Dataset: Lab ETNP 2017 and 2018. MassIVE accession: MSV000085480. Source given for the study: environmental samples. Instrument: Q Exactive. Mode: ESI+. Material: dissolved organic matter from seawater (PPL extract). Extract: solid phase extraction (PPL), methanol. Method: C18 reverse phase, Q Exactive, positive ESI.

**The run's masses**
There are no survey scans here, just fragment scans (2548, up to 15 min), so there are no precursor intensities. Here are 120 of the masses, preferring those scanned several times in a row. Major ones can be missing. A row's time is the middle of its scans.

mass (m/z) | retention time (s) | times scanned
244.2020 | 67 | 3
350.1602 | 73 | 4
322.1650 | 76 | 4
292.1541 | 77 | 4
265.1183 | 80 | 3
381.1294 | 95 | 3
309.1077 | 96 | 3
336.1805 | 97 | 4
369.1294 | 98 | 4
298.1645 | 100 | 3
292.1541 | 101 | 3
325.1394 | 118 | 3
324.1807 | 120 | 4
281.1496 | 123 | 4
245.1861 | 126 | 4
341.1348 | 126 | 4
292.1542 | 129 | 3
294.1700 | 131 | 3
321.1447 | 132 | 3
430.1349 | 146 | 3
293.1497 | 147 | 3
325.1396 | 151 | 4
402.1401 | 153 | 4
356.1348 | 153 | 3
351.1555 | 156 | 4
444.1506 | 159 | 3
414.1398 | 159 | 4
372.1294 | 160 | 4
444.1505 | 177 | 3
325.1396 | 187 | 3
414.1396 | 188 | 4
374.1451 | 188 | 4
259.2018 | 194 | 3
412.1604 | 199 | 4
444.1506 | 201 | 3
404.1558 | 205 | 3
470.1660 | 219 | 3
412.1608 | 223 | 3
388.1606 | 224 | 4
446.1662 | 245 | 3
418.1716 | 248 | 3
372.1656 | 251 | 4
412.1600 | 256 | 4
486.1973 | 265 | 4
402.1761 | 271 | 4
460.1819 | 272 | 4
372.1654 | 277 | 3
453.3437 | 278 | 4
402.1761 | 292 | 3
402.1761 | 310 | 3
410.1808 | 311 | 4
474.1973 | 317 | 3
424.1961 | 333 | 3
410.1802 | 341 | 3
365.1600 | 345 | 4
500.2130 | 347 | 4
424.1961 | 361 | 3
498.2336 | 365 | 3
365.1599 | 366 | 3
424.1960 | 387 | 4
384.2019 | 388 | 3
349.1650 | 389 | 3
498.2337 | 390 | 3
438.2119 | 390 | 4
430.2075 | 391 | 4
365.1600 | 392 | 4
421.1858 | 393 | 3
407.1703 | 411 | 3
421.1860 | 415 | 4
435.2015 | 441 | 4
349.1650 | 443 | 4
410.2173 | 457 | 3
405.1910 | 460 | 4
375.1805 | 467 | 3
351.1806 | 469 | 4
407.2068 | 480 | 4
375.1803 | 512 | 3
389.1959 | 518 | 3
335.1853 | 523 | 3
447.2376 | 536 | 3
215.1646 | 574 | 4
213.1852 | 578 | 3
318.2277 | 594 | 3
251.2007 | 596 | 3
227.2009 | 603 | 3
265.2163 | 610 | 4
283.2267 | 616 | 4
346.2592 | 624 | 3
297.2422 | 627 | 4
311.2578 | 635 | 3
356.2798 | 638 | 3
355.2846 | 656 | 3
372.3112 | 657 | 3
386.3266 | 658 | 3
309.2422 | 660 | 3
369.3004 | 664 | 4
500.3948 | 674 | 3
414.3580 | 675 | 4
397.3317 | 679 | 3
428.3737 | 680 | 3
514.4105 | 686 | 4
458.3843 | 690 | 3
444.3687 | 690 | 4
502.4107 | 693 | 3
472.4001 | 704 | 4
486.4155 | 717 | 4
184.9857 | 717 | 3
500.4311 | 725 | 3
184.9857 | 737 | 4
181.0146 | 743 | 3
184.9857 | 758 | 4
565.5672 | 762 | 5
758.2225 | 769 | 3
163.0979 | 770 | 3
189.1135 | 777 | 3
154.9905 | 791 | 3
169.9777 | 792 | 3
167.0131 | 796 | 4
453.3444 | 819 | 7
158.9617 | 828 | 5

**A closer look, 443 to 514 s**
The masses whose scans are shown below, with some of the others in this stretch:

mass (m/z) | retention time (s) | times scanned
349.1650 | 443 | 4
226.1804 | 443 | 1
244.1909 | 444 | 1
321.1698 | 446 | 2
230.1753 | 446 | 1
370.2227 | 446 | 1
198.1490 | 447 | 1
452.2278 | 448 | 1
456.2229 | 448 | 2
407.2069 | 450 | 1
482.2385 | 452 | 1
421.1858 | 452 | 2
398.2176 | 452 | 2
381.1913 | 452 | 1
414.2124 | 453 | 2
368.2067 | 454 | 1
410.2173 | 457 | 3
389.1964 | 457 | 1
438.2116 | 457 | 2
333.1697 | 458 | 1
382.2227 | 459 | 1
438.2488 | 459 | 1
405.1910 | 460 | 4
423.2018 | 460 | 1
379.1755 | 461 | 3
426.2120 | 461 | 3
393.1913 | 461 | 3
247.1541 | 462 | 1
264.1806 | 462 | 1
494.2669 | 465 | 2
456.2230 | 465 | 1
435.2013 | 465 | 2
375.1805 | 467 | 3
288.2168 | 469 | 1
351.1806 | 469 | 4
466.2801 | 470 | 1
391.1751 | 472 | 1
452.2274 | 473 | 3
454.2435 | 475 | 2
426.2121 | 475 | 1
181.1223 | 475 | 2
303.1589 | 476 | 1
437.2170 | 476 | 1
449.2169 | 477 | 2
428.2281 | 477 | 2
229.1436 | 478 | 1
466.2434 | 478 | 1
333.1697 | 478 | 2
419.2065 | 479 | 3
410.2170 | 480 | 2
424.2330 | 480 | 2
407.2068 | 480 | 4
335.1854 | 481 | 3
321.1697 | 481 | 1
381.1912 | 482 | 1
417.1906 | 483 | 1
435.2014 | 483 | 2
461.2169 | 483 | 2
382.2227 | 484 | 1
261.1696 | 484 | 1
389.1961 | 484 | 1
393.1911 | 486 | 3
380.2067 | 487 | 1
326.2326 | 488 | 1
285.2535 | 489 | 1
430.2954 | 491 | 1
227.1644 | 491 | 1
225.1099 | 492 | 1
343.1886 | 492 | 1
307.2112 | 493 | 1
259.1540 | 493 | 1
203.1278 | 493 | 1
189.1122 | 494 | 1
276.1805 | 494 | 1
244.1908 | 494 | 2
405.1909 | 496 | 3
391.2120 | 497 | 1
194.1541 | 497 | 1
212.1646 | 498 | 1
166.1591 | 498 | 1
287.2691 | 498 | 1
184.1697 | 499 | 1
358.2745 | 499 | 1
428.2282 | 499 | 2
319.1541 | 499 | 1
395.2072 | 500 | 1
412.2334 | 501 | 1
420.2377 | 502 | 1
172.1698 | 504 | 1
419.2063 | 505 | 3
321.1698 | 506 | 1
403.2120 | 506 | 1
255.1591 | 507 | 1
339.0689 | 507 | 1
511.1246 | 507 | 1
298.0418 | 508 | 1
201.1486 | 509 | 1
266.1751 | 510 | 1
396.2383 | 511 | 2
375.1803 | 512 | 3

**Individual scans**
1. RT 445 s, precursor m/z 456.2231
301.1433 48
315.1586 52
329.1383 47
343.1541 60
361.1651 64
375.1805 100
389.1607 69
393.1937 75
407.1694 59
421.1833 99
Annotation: Ion C22H34NO9+, likely [M+NH4]+ of C22H30O9; structure open. A better scan would help confirm this. (p = 0.93).
Peaks:
315.1586 = C19H23O4+
329.1383 = C19H21O5+
343.1541 = C20H23O5+
361.1651 = C20H25O6+
375.1805 = C21H27O6+
389.1607 = C21H25O7+
407.1694 = C21H27O8+

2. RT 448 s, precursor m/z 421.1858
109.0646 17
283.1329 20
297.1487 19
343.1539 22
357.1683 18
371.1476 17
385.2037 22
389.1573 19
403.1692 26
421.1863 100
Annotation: Ion C22H29O8+, likely [M+H]+ of C22H28O8; structure open. (p = 0.83).
Peaks:
109.0646 = C7H9O+
283.1329 = C18H19O3+ loss of C4H10O5
297.1487 = C19H21O3+ loss of C3H8O5
343.1539 = C20H23O5+ loss of C2H6O3
421.1863 = C22H29O8+ (precursor)

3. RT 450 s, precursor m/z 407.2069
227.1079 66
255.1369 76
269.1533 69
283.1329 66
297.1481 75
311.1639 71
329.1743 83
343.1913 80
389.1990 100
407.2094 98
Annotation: Ion C22H31O7+, likely [M+H]+ of C22H30O7; structure open. (p = 0.83).
Peaks:
269.1533 = C18H21O2+ loss of C4H10O5
297.1481 = C19H21O3+
311.1639 = C20H23O3+
329.1743 = C20H25O4+ loss of C2H6O3
343.1913 = C21H27O4+ loss of CH2O2 + H2O
407.2094 = C22H31O7+ (precursor)

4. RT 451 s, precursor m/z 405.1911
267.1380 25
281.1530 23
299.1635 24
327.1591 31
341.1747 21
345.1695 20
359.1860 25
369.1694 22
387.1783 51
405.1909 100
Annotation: Ion C22H29O7+, likely [M+H]+ of C22H28O7; structure open. (p = 0.84).
Peaks:
267.1380 = C18H19O2+ loss of C4H10O5
281.1530 = C19H21O2+ loss of C3H8O5
299.1635 = C19H23O3+ loss of C3H6O4
327.1591 = C20H23O4+ loss of C2H6O3
341.1747 = C21H25O4+ loss of CH2O2 + H2O
345.1695 = C20H25O5+ loss of C2H4O2
359.1860 = C21H27O5+ loss of CH2O2
369.1694 = C22H25O5+ loss of 2 H2O
405.1909 = C22H29O7+ (precursor)

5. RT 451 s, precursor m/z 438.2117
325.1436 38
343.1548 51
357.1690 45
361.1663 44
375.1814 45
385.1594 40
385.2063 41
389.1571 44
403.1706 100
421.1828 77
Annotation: Ion formula probably C22H32NO8+. Another ion of the same compound would help confirm this.

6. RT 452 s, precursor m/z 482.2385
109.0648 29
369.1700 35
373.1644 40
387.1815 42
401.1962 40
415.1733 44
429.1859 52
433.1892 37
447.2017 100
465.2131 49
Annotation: Ion C24H36NO9+, likely [M+NH4]+ of C24H32O9; structure open. (p = 0.96).
Peaks:
109.0648 = C7H9O+
369.1700 = C22H25O5+
373.1644 = C21H25O6+
387.1815 = C22H27O6+
401.1962 = C23H29O6+
447.2017 = C24H31O8+ loss of H2O + NH3
465.2131 = C24H33O9+ loss of NH3

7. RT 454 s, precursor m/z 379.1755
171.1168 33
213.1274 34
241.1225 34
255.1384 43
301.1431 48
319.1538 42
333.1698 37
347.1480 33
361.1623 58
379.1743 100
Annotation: Ion C20H27O7+, likely [M+H]+ of C20H26O7; structure open. (p = 0.88).
Peaks:
171.1168 = C13H15+
213.1274 = C15H17O+ loss of C5H10O6
241.1225 = C16H17O2+ loss of C4H10O5
255.1384 = C17H19O2+ loss of C3H8O5
301.1431 = C18H21O4+ loss of C2H6O3
319.1538 = C18H23O5+ loss of C2H4O2
333.1698 = C19H25O5+ loss of CH2O2
347.1480 = C19H23O6+ loss of CH4O
379.1743 = C20H27O7+ (precursor)

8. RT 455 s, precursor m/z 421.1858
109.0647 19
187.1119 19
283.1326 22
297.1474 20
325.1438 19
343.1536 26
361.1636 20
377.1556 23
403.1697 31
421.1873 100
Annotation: Ion formula probably C22H29O8+. (p = 0.88).
Peaks:
109.0647 = C7H9O+
187.1119 = C13H15O+
283.1326 = C18H19O3+ loss of C4H10O5
325.1438 = C20H21O4+
343.1536 = C20H23O5+ loss of C2H6O3
361.1636 = C20H25O6+ loss of C2H4O2
421.1873 = C22H29O8+ (precursor)

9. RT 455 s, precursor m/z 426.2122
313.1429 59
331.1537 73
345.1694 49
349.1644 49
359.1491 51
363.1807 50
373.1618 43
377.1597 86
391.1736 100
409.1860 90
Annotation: Ion C21H32NO8+, likely [M+NH4]+ of C21H28O8; structure open. (p = 0.98).
Peaks:
313.1429 = C19H21O4+
331.1537 = C19H23O5+
345.1694 = C20H25O5+
349.1644 = C19H25O6+ loss of C2H7NO2
359.1491 = C20H23O6+
363.1807 = C20H27O6+ loss of CH5NO2
377.1597 = C20H25O7+
409.1860 = C21H29O8+ loss of NH3

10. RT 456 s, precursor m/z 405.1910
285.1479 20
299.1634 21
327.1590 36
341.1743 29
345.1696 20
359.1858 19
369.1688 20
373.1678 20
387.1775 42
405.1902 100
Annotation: Ion C22H29O7+, likely [M+H]+ of C22H28O7; structure open. (p = 0.84).
Peaks:
285.1479 = C18H21O3+ loss of C4H8O4
299.1634 = C19H23O3+ loss of C3H6O4
327.1590 = C20H23O4+ loss of C2H6O3
341.1743 = C21H25O4+ loss of CH2O2 + H2O
345.1696 = C20H25O5+ loss of C2H4O2
359.1858 = C21H27O5+ loss of CH2O2
369.1688 = C22H25O5+ loss of 2 H2O
405.1902 = C22H29O7+ (precursor)

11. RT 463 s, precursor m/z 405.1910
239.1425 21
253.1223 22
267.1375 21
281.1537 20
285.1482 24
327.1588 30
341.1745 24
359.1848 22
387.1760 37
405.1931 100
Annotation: Ion C22H29O7+, likely [M+H]+ of C22H28O7; structure open. (p = 0.80).
Peaks:
239.1425 = C17H19O+ loss of C5H10O6
253.1223 = C17H17O2+ loss of C5H12O5
267.1375 = C18H19O2+ loss of C4H10O5
281.1537 = C19H21O2+ loss of C3H8O5
285.1482 = C18H21O3+ loss of C4H8O4
327.1588 = C20H23O4+ loss of C2H6O3
341.1745 = C21H25O4+ loss of CH2O2 + H2O
359.1848 = C21H27O5+ loss of CH2O2
405.1931 = C22H29O7+ (precursor)

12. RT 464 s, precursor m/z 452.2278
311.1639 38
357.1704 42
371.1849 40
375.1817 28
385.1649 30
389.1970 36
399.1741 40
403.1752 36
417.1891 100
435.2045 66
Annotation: Ion C23H34NO8+, likely [M+NH4]+ of C23H30O8; structure open. (p = 0.95).
Peaks:
311.1639 = C20H23O3+
357.1704 = C21H25O5+
371.1849 = C22H27O5+
385.1649 = C22H25O6+
389.1970 = C22H29O6+ loss of CH5NO2
403.1752 = C22H27O7+

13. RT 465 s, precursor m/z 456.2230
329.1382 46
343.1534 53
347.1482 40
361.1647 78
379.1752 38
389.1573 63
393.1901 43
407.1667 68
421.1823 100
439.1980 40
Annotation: Ion C22H34NO9+, likely [M+NH4]+ of C22H30O9; structure open. A better scan would help confirm this. (p = 0.93).
Peaks:
329.1382 = C19H21O5+
343.1534 = C20H23O5+
347.1482 = C19H23O6+
361.1647 = C20H25O6+
379.1752 = C20H27O7+ loss of C2H7NO2
393.1901 = C21H29O7+ loss of CH5NO2

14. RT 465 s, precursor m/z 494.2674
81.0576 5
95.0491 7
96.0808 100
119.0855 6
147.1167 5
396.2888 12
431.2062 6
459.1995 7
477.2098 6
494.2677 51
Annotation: Low-mass fragments fit 147.1167 C11H15+, 119.0855 C9H11+, 96.0808 C6H10N+, 95.0491 C6H7O+. Candidate ion formulas, none certain: C26H41NO6P+, score 0.12.

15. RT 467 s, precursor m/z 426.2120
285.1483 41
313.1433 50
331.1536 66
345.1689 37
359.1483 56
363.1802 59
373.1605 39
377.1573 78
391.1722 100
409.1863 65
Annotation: Ion C21H32NO8+, likely [M+NH4]+ of C21H28O8; structure open. (p = 0.94).
Peaks:
285.1483 = C18H21O3+
313.1433 = C19H21O4+
331.1536 = C19H23O5+
345.1689 = C20H25O5+
359.1483 = C20H23O6+
363.1802 = C20H27O6+ loss of CH5NO2
409.1863 = C21H29O8+ loss of NH3

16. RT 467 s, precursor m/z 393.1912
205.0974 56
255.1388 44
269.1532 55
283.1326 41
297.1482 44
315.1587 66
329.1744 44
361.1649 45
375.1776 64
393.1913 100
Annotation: Ion C21H29O7+, likely [M+H]+ of C21H28O7; structure open. (p = 0.87).
Peaks:
255.1388 = C17H19O2+ loss of C4H10O5
269.1532 = C18H21O2+ loss of C3H8O5
283.1326 = C18H19O3+
297.1482 = C19H21O3+
315.1587 = C19H23O4+ loss of C2H6O3
329.1744 = C20H25O4+ loss of CH2O2 + H2O
361.1649 = C20H25O6+ loss of CH4O
393.1913 = C21H29O7+ (precursor)

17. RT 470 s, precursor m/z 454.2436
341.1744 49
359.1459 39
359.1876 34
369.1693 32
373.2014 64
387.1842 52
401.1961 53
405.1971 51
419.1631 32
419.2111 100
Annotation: Ion C23H36NO8+, likely [M+NH4]+ of C23H32O8; structure open.

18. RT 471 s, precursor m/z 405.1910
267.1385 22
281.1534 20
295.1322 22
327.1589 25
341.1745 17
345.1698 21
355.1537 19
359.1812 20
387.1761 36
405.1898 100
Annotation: Ion C22H29O7+, likely [M+H]+ of C22H28O7; structure open. (p = 0.84).
Peaks:
267.1385 = C18H19O2+ loss of C4H10O5
281.1534 = C19H21O2+ loss of C3H8O5
295.1322 = C19H19O3+
327.1589 = C20H23O4+ loss of C2H6O3
341.1745 = C21H25O4+ loss of CH2O2 + H2O
345.1698 = C20H25O5+ loss of C2H4O2
355.1537 = C21H23O5+
405.1898 = C22H29O7+ (precursor)

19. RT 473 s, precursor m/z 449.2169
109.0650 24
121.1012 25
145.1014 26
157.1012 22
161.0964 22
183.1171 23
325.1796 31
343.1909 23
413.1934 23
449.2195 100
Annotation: Ion C24H33O8+, likely [M+H]+ of C24H32O8; structure open. (p = 0.83).
Peaks:
109.0650 = C7H9O+
121.1012 = C9H13+
145.1014 = C11H13+
157.1012 = C12H13+
161.0964 = C11H13O+
183.1171 = C14H15+
325.1796 = C21H25O3+ loss of C3H8O5
343.1909 = C21H27O4+ loss of C3H6O4
449.2195 = C24H33O8+ (precursor)

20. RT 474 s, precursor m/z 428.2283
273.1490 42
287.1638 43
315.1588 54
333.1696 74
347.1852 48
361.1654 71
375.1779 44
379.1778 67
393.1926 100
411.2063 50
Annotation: Ion C21H34NO8+, likely [M+NH4]+ of C21H30O8; structure open. (p = 0.95).
Peaks:
287.1638 = C18H23O3+
315.1588 = C19H23O4+
333.1696 = C19H25O5+
347.1852 = C20H27O5+
361.1654 = C20H25O6+

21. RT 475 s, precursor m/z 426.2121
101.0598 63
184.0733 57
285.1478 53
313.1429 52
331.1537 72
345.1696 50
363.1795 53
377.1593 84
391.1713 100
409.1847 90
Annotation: Precursor loses NH3 to 409.1847. Low-mass fragments fit 101.0598 C5H9O2+.

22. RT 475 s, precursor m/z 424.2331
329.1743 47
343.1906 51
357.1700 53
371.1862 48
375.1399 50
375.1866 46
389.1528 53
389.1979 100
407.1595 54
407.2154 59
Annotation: Ion C22H34NO7+, likely [M+NH4]+ of C22H30O7; structure open. (p = 0.90).
Peaks:
329.1743 = C20H25O4+
343.1906 = C21H27O4+
357.1700 = C21H25O5+
371.1862 = C22H27O5+ loss of 2 H2O + NH3

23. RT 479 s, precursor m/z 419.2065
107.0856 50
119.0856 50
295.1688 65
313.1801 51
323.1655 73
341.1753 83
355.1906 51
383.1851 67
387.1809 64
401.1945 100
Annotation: Precursor loses CH4O to 387.1809, 2 H2O to 383.1851, CH2O2 + H2O to 355.1906. Low-mass fragments fit 119.0856 C9H11+, 107.0856 C8H11+.

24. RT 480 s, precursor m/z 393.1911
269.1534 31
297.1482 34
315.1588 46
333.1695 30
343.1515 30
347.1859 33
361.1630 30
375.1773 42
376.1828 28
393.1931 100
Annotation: Ion C21H29O7+, likely [M+H]+ of C21H28O7; structure open. (p = 0.75).
Peaks:
269.1534 = C18H21O2+ loss of C3H8O5
297.1482 = C19H21O3+
315.1588 = C19H23O4+ loss of C2H6O3
333.1695 = C19H25O5+ loss of C2H4O2
347.1859 = C20H27O5+ loss of CH2O2
393.1931 = C21H29O7+ (precursor)

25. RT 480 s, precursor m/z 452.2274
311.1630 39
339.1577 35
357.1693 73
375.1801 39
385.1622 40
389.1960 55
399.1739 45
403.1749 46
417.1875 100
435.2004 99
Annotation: Ion C23H34NO8+, likely [M+NH4]+ of C23H30O8; structure open. (p = 0.96).
Peaks:
357.1693 = C21H25O5+
375.1801 = C21H27O6+ loss of C2H7NO2
389.1960 = C22H29O6+ loss of CH5NO2
403.1749 = C22H27O7+
435.2004 = C23H31O8+ loss of NH3

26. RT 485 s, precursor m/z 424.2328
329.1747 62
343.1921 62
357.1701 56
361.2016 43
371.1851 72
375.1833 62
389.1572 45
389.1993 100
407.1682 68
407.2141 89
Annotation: Ion C22H34NO7+, likely [M+NH4]+ of C22H30O7; structure open. (p = 0.95).
Peaks:
329.1747 = C20H25O4+
357.1701 = C21H25O5+
361.2016 = C21H29O5+ loss of CH5NO2
371.1851 = C22H27O5+ loss of 2 H2O + NH3

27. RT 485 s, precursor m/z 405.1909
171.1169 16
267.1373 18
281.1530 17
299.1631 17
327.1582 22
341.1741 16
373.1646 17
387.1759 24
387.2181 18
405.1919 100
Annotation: Ion C22H29O7+, likely [M+H]+ of C22H28O7; structure open. (p = 0.71).
Peaks:
171.1169 = C13H15+
267.1373 = C18H19O2+ loss of C4H10O5
281.1530 = C19H21O2+ loss of C3H8O5
327.1582 = C20H23O4+ loss of C2H6O3
341.1741 = C21H25O4+ loss of CH2O2 + H2O
373.1646 = C21H25O6+ loss of CH4O
405.1919 = C22H29O7+ (precursor)

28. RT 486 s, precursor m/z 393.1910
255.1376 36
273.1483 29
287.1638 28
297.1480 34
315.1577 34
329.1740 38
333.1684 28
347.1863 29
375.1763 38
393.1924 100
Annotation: Ion C21H29O7+, likely [M+H]+ of C21H28O7; structure open. (p = 0.75).
Peaks:
255.1376 = C17H19O2+ loss of C4H10O5
273.1483 = C17H21O3+ loss of C4H8O4
287.1638 = C18H23O3+ loss of C3H6O4
297.1480 = C19H21O3+
329.1740 = C20H25O4+ loss of CH2O2 + H2O
347.1863 = C20H27O5+ loss of CH2O2
393.1924 = C21H29O7+ (precursor)

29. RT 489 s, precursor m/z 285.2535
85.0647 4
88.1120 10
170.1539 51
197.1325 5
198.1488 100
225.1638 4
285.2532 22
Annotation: Tentatively N,N'-dipentylhexanediamide, CCCCCNC(=O)CCCCC(=O)NCCCCC (C16H32N2O2, [M+H]+). (p = 0.56). Likely class: Fatty Acyls.
Peaks:
85.0647 = C5H9O+
88.1120 = C5H14N+ loss of C11H19NO2
170.1539 = C10H20NO+ loss of C6H13NO
198.1488 = C11H20NO2+ loss of C5H13N
285.2532 = C16H33N2O2+ (precursor)
Possible structures for C16H32N2O2 [M+H]+ (probability):
N,N'-dipentylhexanediamide, CCCCCNC(=O)CCCCC(=O)NCCCCC, p=0.56
N,N'-bis(3-methylbutyl)hexanediamide, CC(C)CCNC(=O)CCCCC(=O)NCCC(C)C, p=0.06
something else, p=0.38

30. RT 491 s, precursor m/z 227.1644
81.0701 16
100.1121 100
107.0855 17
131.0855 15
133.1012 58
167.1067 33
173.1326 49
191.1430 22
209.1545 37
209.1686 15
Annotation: Ion C13H23O3+, likely [M+H]+ of C13H22O3; structure open. (p = 0.86).
Peaks:
81.0701 = C6H9+ loss of C7H14O3
107.0855 = C8H11+ loss of C5H12O3
131.0855 = C10H11+
133.1012 = C10H13+
167.1067 = C10H15O2+ loss of C3H8O
173.1326 = C13H17+ loss of 3 H2O
191.1430 = C13H19O+ loss of 2 H2O
209.1545 = C13H21O2+ loss of H2O

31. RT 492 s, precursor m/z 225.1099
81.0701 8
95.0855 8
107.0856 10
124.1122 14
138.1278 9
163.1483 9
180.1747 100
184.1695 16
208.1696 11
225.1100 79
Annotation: Ion C10H18NaO4+, likely [M+Na]+ of C10H18O4; structure open. Much of the strong signal is not assigned to this ion.

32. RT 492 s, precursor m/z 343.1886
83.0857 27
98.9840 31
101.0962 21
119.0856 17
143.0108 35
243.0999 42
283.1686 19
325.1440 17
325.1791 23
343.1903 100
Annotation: Precursor loses H2O to 325.1791, C2H4O2 to 283.1686. Low-mass fragments fit 119.0856 C9H11+, 101.0962 C6H13O+, 83.0857 C6H11+. Candidate ion formulas, none certain: C19H28NaO4+, score 0.09.

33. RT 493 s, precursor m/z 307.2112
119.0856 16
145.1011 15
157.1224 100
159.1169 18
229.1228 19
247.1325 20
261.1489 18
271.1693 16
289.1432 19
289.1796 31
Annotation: [M+H]+ of C15H30O6; a weak lead is 2-[2-[2-(2-hydroxyethoxy)ethoxy]ethoxy]ethyl heptanoate, CCCCCCC(=O)OCCOCCOCCOCCO or something close to it. (p = 0.51).
Peaks:
119.0856 = C9H11+
145.1011 = C11H13+
157.1224 = C9H17O2+ loss of C6H14O4
159.1169 = C12H15+
Possible structures for C15H30O6 [M+H]+ (probability):
2-[2-[2-(2-hydroxyethoxy)ethoxy]ethoxy]ethyl heptanoate, CCCCCCC(=O)OCCOCCOCCOCCO, p=0.37
something else, p=0.63

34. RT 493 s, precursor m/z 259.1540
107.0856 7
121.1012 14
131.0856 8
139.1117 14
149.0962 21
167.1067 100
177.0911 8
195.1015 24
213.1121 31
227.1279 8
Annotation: [M+H]+ of C13H22O5; a weak lead is dimethyl 4-oxoundecanedioate, COC(=O)CCCCCCC(=O)CCC(=O)OC or something close to it. (p = 0.51).
Peaks:
107.0856 = C8H11+ loss of C5H12O5
121.1012 = C9H13+ loss of C4H10O5
131.0856 = C10H11+
139.1117 = C9H15O+ loss of C4H8O4
149.0962 = C10H13O+
167.1067 = C10H15O2+ loss of C3H8O3
177.0911 = C11H13O2+
195.1015 = C11H15O3+
213.1121 = C11H17O4+ loss of C2H6O
227.1279 = C12H19O4+ loss of CH4O
Possible structures for C13H22O5 [M+H]+ (probability):
dimethyl 4-oxoundecanedioate, COC(=O)CCCCCCC(=O)CCC(=O)OC, p=0.14
something else, p=0.86

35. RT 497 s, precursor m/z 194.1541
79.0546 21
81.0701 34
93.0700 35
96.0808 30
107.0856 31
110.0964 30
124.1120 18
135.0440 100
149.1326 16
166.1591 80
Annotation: The ion is C12H20NO+. (p = 1.00).
Peaks:
79.0546 = C6H7+ loss of C6H13NO
81.0701 = C6H9+ loss of C6H11NO
93.0700 = C7H9+ loss of C5H11NO
96.0808 = C6H10N+ loss of C6H10O
107.0856 = C8H11+ loss of C4H9NO
110.0964 = C7H12N+ loss of C5H8O
124.1120 = C8H14N+ loss of C4H6O
149.1326 = C11H17+ loss of CH3NO
166.1591 = C11H20N+ loss of CO

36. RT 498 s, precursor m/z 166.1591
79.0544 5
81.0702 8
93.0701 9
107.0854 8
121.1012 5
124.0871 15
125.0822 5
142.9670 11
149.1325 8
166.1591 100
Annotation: The ion is C11H20N+. (p = 0.99).
Peaks:
79.0544 = C6H7+ loss of C5H13N
81.0702 = C6H9+ loss of C5H11N
93.0701 = C7H9+ loss of C4H11N
107.0854 = C8H11+ loss of C3H9N
121.1012 = C9H13+ loss of C2H7N
149.1325 = C11H17+ loss of NH3
166.1591 = C11H20N+ (precursor)

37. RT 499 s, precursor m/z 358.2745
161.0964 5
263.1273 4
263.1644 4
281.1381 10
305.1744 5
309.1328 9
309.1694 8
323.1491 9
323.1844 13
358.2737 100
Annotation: Ion formula probably C23H36NO2+. A better scan would help confirm this.

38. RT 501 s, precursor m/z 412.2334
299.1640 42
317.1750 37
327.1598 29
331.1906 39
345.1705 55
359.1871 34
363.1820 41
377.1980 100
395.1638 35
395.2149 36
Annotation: Ion C21H34NO7+, likely [M+NH4]+ of C21H30O7; structure open. (p = 0.95).
Peaks:
299.1640 = C19H23O3+
317.1750 = C19H25O4+
327.1598 = C20H23O4+
331.1906 = C20H27O4+
345.1705 = C20H25O5+

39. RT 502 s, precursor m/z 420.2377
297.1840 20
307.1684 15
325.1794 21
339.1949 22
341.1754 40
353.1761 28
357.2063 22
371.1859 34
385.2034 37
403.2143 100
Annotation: Ion C23H34NO6+, likely [M+NH4]+ of C23H30O6; structure open. (p = 0.93).
Peaks:
307.1684 = C21H23O2+
325.1794 = C21H25O3+
339.1949 = C22H27O3+
341.1754 = C21H25O4+
357.2063 = C22H29O4+ loss of CH5NO2
371.1859 = C22H27O5+

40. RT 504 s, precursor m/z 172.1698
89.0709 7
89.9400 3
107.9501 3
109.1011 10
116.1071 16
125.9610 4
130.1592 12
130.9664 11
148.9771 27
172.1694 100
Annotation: Ion C10H22NO+, likely [M+H]+ of C10H21NO; structure open.

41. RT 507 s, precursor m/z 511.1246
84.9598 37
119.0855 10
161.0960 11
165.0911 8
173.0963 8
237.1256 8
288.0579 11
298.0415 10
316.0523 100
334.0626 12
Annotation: Low-mass fragments fit 165.0911 C10H13O2+, 119.0855 C9H11+.

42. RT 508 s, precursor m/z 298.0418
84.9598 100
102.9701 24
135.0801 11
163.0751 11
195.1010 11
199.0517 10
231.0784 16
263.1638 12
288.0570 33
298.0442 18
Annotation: Likely inorganic or metal-containing ion. (p = 0.80)

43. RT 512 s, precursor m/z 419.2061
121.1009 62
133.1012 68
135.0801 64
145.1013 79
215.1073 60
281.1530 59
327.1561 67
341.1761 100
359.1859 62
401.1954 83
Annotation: Precursor loses H2O to 401.1954, C2H4O2 to 359.1859. Low-mass fragments fit 145.1013 C11H13+, 135.0801 C9H11O+, 133.1012 C10H13+, 121.1009 C9H13+.

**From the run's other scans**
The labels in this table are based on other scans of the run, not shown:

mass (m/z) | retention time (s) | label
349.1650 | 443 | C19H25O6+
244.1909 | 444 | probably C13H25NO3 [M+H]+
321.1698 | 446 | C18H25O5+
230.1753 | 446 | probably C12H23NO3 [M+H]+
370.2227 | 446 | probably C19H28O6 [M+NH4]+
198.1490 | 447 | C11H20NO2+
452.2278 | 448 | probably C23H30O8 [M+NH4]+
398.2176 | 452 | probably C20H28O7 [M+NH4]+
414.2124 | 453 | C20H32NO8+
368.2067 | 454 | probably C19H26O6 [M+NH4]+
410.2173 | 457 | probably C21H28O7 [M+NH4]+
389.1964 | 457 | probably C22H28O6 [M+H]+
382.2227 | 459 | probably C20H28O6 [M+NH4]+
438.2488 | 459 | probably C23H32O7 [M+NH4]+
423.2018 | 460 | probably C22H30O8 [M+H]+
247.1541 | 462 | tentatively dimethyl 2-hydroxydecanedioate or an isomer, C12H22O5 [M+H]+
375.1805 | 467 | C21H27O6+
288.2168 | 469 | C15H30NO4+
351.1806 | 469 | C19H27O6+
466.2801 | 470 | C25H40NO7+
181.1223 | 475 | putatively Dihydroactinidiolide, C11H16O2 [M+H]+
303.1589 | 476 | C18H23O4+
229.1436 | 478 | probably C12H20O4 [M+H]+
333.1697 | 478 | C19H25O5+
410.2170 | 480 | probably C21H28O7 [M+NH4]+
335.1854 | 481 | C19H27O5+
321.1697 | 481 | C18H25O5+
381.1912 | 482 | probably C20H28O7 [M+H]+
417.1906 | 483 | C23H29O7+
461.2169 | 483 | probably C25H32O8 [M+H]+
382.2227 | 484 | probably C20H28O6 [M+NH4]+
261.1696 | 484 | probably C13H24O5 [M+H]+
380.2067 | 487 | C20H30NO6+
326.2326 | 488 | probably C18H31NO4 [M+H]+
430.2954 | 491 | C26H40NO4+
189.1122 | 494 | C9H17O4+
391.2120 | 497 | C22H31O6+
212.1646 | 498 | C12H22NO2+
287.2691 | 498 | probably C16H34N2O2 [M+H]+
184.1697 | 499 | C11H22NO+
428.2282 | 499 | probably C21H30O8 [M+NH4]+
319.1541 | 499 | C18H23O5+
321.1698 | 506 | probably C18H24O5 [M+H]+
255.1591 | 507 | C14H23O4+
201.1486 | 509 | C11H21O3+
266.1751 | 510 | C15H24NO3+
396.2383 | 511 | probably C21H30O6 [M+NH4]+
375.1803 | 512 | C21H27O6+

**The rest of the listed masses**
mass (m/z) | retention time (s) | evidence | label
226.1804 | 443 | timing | probably [M+H-H2O]+ of the molecule that gives 244.1909 (C13H25NO3)
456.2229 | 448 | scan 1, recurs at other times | probably C22H30O9 [M+NH4]+ (perhaps background, or a peak's tail)
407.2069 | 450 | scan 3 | probably C22H30O7 [M+H]+
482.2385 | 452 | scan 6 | probably C24H32O9 [M+NH4]+
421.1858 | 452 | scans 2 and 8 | probably C22H28O8 [M+H]+
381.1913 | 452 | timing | probably [M+H]+ of the molecule that gives 398.2176 (C20H28O7)
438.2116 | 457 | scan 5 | tentatively C22H32NO8+
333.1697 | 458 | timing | probably [M+H-H2O]+ of the molecule that gives 368.2067 (C19H26O6)
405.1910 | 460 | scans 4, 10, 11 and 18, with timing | probably [M+H-H2O]+ of the molecule that gives 423.2018 (C22H30O8)
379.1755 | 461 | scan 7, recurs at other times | probably C20H26O7 [M+H]+ (perhaps background, or a peak's tail)
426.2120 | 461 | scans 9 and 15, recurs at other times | probably C21H28O8 [M+NH4]+ (perhaps background, or a peak's tail)
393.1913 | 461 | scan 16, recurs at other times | probably C21H28O7 [M+H]+ (perhaps background, or a peak's tail)
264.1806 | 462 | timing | probably [M+NH4]+ of the molecule that gives 247.1541 (tentatively dimethyl 2-hydroxydecanedioate or an isomer)
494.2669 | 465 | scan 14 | unlabelled
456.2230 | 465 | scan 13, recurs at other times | probably C22H30O9 [M+NH4]+ (perhaps background, or a peak's tail)
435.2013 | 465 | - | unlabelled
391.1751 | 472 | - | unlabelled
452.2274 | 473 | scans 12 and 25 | probably C23H30O8 [M+NH4]+
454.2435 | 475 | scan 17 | probably C23H32O8 [M+NH4]+
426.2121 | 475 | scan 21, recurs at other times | unlabelled (perhaps background, or a peak's tail)
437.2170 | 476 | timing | probably [M+H]+ of the molecule that gives 454.2435 (C23H32O8)
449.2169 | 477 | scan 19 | probably C24H32O8 [M+H]+
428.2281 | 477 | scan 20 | probably C21H30O8 [M+NH4]+
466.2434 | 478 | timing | probably [M+NH4]+ of the molecule that gives 449.2169 (C24H32O8)
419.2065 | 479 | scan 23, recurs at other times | unlabelled (perhaps background, or a peak's tail)
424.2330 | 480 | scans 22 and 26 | probably C22H30O7 [M+NH4]+
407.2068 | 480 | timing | probably [M+H]+ of the molecule that gives 424.2330 (C22H30O7)
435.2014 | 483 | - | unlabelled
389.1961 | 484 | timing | probably [M+H-H2O]+ of the molecule that gives 424.2330 (C22H30O7)
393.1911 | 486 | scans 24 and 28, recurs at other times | probably C21H28O7 [M+H]+ (perhaps background, or a peak's tail)
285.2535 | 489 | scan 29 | tentatively N,N'-dipentylhexanediamide, C16H32N2O2 [M+H]+, usually a lab contaminant
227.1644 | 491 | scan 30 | probably C13H22O3 [M+H]+
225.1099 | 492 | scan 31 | probably C10H18O4 [M+Na]+ (the spectrum may be mixed)
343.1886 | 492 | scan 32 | unlabelled
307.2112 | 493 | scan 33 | tentatively 2-[2-[2-(2-hydroxyethoxy)ethoxy]ethoxy]ethyl heptanoate or an isomer, C15H30O6 [M+H]+, usually a lab contaminant
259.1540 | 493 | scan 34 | tentatively dimethyl 4-oxoundecanedioate or an isomer, C13H22O5 [M+H]+
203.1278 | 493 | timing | probably [M+H]+ of the molecule that gives 225.1099 (C10H18O4)
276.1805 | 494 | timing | probably [M+NH4]+ of the molecule that gives 259.1540 (tentatively dimethyl 4-oxoundecanedioate or an isomer)
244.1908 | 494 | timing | probably [M+NH4]+ of the molecule that gives 227.1644 (C13H22O3)
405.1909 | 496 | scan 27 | probably C22H28O7 [M+H]+
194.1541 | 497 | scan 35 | C12H20NO+
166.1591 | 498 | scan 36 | C11H20N+
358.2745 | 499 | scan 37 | tentatively C23H36NO2+
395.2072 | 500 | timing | probably [M+H]+ of the molecule that gives 412.2334 (C21H30O7)
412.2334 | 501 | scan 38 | probably C21H30O7 [M+NH4]+
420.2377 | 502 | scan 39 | probably C23H30O6 [M+NH4]+
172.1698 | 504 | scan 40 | probably C10H21NO [M+H]+
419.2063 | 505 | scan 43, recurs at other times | unlabelled (perhaps background, or a peak's tail)
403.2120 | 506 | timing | probably [M+H]+ of the molecule that gives 420.2377 (C23H30O6)
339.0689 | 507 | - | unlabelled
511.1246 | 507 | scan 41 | unlabelled
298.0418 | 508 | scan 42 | probably an inorganic or metal-containing ion

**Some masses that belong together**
- At 444 s, 2 masses probably come from one molecule, C13H25NO3: 244.1909 [M+H]+ and 226.1804 [M+H-H2O]+.
- At 452 s, 2 masses probably come from one molecule, C20H28O7: 398.2176 [M+NH4]+ and 381.1913 [M+H]+.
- At 454 s, 2 masses probably come from one molecule, C19H26O6: 368.2067 [M+NH4]+ and 333.1697 [M+H-H2O]+.
- At 460 s, 2 masses probably come from one molecule, C22H30O8: 423.2018 [M+H]+ and 405.1910 [M+H-H2O]+.
- At 462 s, 2 masses probably come from one molecule, tentatively dimethyl 2-hydroxydecanedioate or an isomer (C12H22O5): 247.1541 [M+H]+ and 264.1806 [M+NH4]+.
- At 475 s, 2 masses probably come from one molecule, C23H32O8: 454.2435 [M+NH4]+ and 437.2170 [M+H]+.
- At 477 s, 2 masses probably come from one molecule, C24H32O8: 449.2169 [M+H]+ and 466.2434 [M+NH4]+.
- At 480 s, 3 masses probably come from one molecule, C22H30O7: 424.2330 [M+NH4]+, 407.2068 [M+H]+ and 389.1961 [M+H-H2O]+.
- At 491 s, 2 masses probably come from one molecule, C13H22O3: 227.1644 [M+H]+ and 244.1908 [M+NH4]+.
- At 492 s, 2 masses probably come from one molecule, C10H18O4: 225.1099 [M+Na]+ and 203.1278 [M+H]+.
- At 493 s, 2 masses probably come from one molecule, tentatively dimethyl 4-oxoundecanedioate or an isomer (C13H22O5): 259.1540 [M+H]+ and 276.1805 [M+NH4]+.
- At 501 s, 2 masses probably come from one molecule, C21H30O7: 412.2334 [M+NH4]+ and 395.2072 [M+H]+.
- At 502 s, 2 masses probably come from one molecule, C23H30O6: 420.2377 [M+NH4]+ and 403.2120 [M+H]+.